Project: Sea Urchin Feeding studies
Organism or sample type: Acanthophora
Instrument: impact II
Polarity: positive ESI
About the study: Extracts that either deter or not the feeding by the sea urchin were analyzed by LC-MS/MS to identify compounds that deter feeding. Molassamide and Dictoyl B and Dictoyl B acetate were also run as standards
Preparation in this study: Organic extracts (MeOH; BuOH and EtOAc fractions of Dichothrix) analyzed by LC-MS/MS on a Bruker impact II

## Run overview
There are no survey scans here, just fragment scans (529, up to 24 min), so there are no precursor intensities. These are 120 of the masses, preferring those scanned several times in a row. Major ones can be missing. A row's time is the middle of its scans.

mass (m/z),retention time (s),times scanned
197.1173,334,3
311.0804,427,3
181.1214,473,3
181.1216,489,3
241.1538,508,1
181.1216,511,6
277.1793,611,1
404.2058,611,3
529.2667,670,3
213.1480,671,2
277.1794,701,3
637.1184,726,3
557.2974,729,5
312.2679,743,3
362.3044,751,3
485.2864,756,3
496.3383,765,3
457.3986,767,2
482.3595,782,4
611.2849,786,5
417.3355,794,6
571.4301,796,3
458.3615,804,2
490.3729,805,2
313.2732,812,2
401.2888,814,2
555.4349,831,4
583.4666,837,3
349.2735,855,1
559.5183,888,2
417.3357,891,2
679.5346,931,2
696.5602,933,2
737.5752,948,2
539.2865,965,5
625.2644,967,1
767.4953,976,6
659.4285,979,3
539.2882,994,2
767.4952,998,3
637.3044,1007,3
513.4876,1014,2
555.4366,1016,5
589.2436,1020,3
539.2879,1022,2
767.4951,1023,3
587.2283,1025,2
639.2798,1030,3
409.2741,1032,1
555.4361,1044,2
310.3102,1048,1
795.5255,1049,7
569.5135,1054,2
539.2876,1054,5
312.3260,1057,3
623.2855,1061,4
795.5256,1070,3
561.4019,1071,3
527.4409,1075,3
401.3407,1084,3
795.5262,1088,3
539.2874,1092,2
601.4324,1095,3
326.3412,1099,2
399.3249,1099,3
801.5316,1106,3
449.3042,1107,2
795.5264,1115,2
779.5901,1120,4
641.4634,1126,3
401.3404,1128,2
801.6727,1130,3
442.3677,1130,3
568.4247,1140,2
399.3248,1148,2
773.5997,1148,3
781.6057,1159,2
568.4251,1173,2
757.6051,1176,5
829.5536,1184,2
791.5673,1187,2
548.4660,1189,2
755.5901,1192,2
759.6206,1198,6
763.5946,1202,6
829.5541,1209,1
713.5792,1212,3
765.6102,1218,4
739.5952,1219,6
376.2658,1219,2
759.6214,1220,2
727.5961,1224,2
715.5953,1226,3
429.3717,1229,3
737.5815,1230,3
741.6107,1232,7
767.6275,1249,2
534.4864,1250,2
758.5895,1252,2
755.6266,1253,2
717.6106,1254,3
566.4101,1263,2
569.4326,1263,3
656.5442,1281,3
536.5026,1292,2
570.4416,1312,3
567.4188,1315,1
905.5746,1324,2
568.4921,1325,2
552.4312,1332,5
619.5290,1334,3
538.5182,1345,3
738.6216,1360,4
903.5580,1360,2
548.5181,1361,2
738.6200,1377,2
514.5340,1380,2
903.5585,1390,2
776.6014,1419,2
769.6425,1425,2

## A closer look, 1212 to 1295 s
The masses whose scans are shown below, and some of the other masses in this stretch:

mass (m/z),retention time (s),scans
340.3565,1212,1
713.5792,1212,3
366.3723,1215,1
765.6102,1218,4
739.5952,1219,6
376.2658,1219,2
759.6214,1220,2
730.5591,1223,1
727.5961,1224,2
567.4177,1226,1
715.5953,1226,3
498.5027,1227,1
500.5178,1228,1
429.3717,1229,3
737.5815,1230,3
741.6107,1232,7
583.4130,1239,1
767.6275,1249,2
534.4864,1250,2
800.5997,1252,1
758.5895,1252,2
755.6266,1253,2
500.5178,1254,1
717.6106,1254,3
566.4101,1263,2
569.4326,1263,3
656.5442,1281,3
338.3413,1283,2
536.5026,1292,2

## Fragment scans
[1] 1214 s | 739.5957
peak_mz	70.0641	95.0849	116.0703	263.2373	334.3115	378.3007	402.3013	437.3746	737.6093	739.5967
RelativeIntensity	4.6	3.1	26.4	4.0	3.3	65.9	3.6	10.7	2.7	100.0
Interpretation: Small ions: 116.0703 C5H10NO2+, 70.0641 C4H8N+. Ranked ion formulas (unconfirmed): C39H84N2O8P+ 0.08. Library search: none.

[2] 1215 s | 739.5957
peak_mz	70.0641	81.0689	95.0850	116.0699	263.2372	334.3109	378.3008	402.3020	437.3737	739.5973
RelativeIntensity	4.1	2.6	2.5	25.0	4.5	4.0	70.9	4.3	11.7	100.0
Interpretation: Small ions: 116.0699 C5H10NO2+, 70.0641 C4H8N+. Ranked ion formulas (unconfirmed): C39H84N2O8P+ 0.17; C46H79N2O5+ 0.09. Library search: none.

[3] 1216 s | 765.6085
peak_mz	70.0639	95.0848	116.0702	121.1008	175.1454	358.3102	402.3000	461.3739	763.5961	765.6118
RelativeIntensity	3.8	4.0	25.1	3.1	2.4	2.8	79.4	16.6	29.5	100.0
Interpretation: Small ions: 116.0702 C5H10NO2+, 95.0848 C7H11+. No confident formula. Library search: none.

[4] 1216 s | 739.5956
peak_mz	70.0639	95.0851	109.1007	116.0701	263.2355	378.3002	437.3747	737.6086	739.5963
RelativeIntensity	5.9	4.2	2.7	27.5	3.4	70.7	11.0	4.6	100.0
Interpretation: Small ions: 116.0701 C5H10NO2+, 95.0851 C7H11+. Ranked ion formulas (unconfirmed): C39H84N2O8P+ 0.16; C46H79N2O5+ 0.09. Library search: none.

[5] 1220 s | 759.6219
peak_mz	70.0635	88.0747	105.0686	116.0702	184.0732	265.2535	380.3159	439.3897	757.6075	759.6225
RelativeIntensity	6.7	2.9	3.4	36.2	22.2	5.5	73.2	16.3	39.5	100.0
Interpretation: The ion at 380.3159 would be the monomer if this is a proton-bound dimer. Small ions: 116.0702 C5H10NO2+. Ranked ion formulas (unconfirmed): C46H83N2O6+ 0.22. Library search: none.

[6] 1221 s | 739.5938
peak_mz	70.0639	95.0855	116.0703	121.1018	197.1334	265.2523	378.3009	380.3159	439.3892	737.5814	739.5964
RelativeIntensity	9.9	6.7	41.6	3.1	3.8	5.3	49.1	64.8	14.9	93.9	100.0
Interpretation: Small ions: 116.0703 C5H10NO2+, 95.0855 C7H11+. No confident formula. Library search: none.

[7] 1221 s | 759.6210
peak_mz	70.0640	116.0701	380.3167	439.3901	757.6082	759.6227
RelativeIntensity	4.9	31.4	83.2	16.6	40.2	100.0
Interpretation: The ion at 380.3167 would be the monomer if this is a proton-bound dimer. Small ions: 116.0701 C5H10NO2+. Ranked ion formulas (unconfirmed): C46H83N2O6+ 0.14. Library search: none.

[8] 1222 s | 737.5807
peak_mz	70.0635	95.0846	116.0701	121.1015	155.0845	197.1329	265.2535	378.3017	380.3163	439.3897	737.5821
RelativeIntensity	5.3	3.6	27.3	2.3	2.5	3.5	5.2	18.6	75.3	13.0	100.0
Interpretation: Small ions: 116.0701 C5H10NO2+. Ranked ion formulas (unconfirmed): C39H82N2O8P+ 0.20. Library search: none.

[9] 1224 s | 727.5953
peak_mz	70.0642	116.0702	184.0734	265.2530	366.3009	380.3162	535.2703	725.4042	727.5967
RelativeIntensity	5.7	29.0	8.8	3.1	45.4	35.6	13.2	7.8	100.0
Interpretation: Small ions: 116.0702 C5H10NO2+, 70.0642 C4H8N+. No confident formula. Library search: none.

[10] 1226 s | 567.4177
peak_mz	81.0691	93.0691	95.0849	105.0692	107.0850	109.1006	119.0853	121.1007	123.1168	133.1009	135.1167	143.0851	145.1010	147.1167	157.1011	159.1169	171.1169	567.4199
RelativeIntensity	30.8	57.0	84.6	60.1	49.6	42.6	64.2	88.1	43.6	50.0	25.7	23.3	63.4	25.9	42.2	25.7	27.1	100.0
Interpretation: Ion C40H55O2+, likely [M+H]+ of C40H54O2; structure open. Class: Prenol lipids.
Peak assignments: m/z 81.0691 C6H9+; m/z 93.0691 C7H9+; m/z 95.0849 C7H11+; m/z 105.0692 C8H9+; m/z 107.0850 C8H11+; m/z 109.1006 C8H13+; m/z 119.0853 C9H11+; m/z 121.1007 C9H13+; m/z 123.1168 C9H15+; m/z 133.1009 C10H13+; m/z 135.1167 C10H15+; m/z 143.0851 C11H11+; m/z 145.1010 C11H13+; m/z 147.1167 C11H15+; m/z 157.1011 C12H13+; m/z 159.1169 C12H15+; m/z 171.1169 C13H15+; m/z 567.4199 C40H55O2+ (precursor)
Ranked candidates for C40H54O2 [M+H]+: Diatoxanthin, CC(C#CC1=C(C)CC(O)CC1(C)C)=CC=CC(C)=CC=CC=C(C)C=CC=C(C)C=CC1=C(C)CC(O)CC1(C)C, p=10%; something else, p=90%

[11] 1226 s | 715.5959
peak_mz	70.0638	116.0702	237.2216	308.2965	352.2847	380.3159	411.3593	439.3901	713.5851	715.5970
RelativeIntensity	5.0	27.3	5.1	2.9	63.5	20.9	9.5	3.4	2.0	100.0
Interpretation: Small ions: 116.0702 C5H10NO2+. Ranked ion formulas (unconfirmed): C44H79N2O5+ 0.13. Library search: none.

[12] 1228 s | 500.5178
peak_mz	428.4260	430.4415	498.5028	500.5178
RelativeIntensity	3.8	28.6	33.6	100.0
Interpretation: Best ion formula, uncertain: C35H66N+.

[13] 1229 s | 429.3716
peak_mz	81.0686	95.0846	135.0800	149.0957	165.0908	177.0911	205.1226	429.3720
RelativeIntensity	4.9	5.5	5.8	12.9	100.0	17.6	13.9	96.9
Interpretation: Ion formula C29H49O2+; adduct and structure open. Class: Prenol lipids.
Peak assignments: m/z 95.0846 C7H11+; m/z 135.0800 C9H11O+; m/z 149.0957 C10H13O+; m/z 165.0908 C10H13O2+; m/z 177.0911 C11H13O2+; m/z 205.1226 C13H17O2+; m/z 429.3720 C29H49O2+ (precursor)

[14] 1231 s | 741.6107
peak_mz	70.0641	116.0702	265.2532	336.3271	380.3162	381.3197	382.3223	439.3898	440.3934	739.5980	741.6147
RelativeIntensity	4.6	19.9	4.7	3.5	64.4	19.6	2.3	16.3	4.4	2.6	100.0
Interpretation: Small ions: 116.0702 C5H10NO2+, 70.0641 C4H8N+. No confident formula. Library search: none.

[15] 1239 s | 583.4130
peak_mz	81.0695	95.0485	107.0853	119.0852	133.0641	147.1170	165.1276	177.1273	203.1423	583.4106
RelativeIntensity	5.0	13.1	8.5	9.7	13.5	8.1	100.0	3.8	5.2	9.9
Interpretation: Ranked ion formulas (unconfirmed): C40H55O3+ 0.79. The first would be C40H54O3 as [M+H]+. Assuming C40H55O3+: assigned product ions: 203.1423 C14H19O+, 165.1276 C11H17O+, 147.1170 C11H15+, 133.0641 C9H9O+, 119.0852 C9H11+, 107.0853 C8H11+, 95.0485 C6H7O+, 81.0695 C6H9+. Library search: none.

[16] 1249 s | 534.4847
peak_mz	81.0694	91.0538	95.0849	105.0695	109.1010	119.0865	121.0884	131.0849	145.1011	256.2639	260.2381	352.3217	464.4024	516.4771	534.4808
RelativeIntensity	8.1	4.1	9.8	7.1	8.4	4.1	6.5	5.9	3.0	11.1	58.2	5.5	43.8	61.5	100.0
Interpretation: Small ions: 131.0849 C10H11+, 109.1010 C8H13+, 105.0695 C8H9+, 95.0849 C7H11+, 91.0538 C7H7+, 81.0694 C6H9+. No confident formula. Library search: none.

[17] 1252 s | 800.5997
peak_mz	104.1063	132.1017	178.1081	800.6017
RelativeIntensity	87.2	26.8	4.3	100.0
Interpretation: Best ion formula, uncertain: C48H82NO8+.
Peak assignments: m/z 104.1063 C5H14NO+; m/z 132.1017 C6H14NO2+; m/z 800.6017 C48H82NO8+ (precursor)

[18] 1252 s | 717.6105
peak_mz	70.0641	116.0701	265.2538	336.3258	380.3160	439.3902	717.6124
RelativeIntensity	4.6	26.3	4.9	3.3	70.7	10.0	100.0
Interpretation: Small ions: 116.0701 C5H10NO2+, 70.0641 C4H8N+. No confident formula. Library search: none.

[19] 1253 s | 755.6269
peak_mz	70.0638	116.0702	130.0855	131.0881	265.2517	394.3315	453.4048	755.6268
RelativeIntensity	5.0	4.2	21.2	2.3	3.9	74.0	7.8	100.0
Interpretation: Small ions: 116.0702 C5H10NO2+. Ranked ion formulas (unconfirmed): C47H83N2O5+ 0.16. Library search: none.

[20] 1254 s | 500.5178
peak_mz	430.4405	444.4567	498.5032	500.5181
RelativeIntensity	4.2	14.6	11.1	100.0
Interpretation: Best ion formula, uncertain: C35H66N+.
Peak assignments: m/z 430.4405 C30H56N+ (loss of C5H10); m/z 444.4567 C31H58N+ (loss of C4H8); m/z 500.5181 C35H66N+ (precursor)

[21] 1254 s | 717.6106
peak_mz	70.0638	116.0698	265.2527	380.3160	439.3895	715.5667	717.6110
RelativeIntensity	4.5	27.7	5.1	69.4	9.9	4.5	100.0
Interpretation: Small ions: 116.0698 C5H10NO2+. Ranked ion formulas (unconfirmed): C44H81N2O5+ 0.08. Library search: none.

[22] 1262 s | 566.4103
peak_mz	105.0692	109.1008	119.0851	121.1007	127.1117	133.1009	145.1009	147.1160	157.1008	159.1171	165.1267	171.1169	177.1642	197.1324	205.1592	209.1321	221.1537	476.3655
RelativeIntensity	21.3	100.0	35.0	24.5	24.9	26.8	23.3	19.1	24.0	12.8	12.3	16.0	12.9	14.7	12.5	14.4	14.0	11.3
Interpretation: Small ions: 171.1169 C13H15+, 159.1171 C12H15+, 157.1008 C12H13+, 147.1160 C11H15+, 145.1009 C11H13+, 133.1009 C10H13+, 127.1117 C8H15O+, 121.1007 C9H13+, 119.0851 C9H11+, 109.1008 C8H13+, 105.0692 C8H9+. Ranked ion formulas (unconfirmed): C38H52N3O+ 0.22. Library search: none.

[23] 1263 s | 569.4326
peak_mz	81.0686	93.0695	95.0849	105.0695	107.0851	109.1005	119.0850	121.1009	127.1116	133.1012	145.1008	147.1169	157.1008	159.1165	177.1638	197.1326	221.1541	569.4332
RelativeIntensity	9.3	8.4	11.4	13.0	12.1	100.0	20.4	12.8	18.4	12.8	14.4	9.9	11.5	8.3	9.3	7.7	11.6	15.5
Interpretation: Ion C40H57O2+, likely [M+H]+ of C40H56O2; structure open. Class: Prenol lipids.
Peak assignments: m/z 93.0695 C7H9+; m/z 95.0849 C7H11+; m/z 105.0695 C8H9+; m/z 107.0851 C8H11+; m/z 109.1005 C8H13+; m/z 119.0850 C9H11+; m/z 121.1009 C9H13+; m/z 127.1116 C8H15O+; m/z 133.1012 C10H13+; m/z 145.1008 C11H13+; m/z 147.1169 C11H15+; m/z 157.1008 C12H13+; m/z 159.1165 C12H15+; m/z 177.1638 C13H21+; m/z 197.1326 C15H17+; m/z 221.1541 C14H21O2+; m/z 569.4332 C40H57O2+ (precursor)

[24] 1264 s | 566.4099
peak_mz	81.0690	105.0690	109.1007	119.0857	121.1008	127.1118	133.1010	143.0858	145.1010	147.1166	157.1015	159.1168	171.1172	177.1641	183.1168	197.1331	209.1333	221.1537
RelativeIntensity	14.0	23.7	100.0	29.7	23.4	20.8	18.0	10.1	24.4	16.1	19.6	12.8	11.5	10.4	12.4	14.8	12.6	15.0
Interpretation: Small ions: 171.1172 C13H15+, 159.1168 C12H15+, 157.1015 C12H13+, 147.1166 C11H15+, 145.1010 C11H13+, 143.0858 C11H11+, 133.1010 C10H13+, 127.1118 C8H15O+, 121.1008 C9H13+, 119.0857 C9H11+, 109.1007 C8H13+, 105.0690 C8H9+, 81.0690 C6H9+. No confident formula. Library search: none.

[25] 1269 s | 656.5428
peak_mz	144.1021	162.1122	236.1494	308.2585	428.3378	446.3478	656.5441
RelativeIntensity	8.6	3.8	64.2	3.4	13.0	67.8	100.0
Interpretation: [M+H]+ of DGTS 28:0, C38H73NO7 (rule-based lipid annotation).
Peak assignments: m/z 144.1021 C7H14NO2+; m/z 162.1122 C7H16NO3+; m/z 236.1494 C10H22NO5+; m/z 308.2585 C19H34NO2+; m/z 428.3378 C24H46NO5+; m/z 446.3478 C24H48NO6+; m/z 656.5441 C38H74NO7+ (precursor)

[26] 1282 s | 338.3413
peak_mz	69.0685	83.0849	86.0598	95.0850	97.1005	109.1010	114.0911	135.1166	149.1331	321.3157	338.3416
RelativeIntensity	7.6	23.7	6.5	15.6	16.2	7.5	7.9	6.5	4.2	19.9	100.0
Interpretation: C22H43NO, [M+H]+: FA 22:1 amide or an isomer (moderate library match). Double-bond position and branching are not determined.
Peak assignments: m/z 83.0849 C6H11+; m/z 95.0850 C7H11+; m/z 97.1005 C7H13+; m/z 109.1010 C8H13+; m/z 114.0911 C6H12NO+; m/z 135.1166 C10H15+; m/z 321.3157 C22H41O+ (loss of NH3); m/z 338.3416 C22H44NO+ (precursor)

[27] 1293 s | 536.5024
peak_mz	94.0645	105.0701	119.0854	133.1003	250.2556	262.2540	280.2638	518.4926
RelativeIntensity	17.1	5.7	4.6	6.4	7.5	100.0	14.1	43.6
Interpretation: Ion formula C34H66NO3+; adduct and structure open.

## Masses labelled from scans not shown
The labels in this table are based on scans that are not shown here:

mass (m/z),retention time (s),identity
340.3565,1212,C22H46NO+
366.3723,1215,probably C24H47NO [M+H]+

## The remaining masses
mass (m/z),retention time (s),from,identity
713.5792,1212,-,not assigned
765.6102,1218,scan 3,not assigned
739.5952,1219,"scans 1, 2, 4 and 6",not assigned
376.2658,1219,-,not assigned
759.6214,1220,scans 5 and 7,not assigned
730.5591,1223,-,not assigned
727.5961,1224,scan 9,not assigned
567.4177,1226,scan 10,probably C40H54O2 [M+H]+
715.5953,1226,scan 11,not assigned
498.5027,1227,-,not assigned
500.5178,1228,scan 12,tentatively C35H66N+
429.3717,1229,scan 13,C29H49O2+
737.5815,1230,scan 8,not assigned
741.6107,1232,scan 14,not assigned
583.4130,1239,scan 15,not assigned
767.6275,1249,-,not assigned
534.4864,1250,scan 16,not assigned
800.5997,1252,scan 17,tentatively C48H82NO8+
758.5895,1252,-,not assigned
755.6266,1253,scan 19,not assigned
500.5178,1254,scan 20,tentatively C35H66N+
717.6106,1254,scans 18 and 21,not assigned
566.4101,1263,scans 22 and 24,not assigned
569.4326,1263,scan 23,probably C40H56O2 [M+H]+
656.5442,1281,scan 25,"DGTS 28:0, C38H73NO7 [M+H]+"
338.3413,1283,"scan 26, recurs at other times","tentatively FA 22:1 amide or an isomer, C22H43NO [M+H]+, usually a lab contaminant (perhaps background, or a peak's tail)"
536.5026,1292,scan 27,probably C34H66NO3+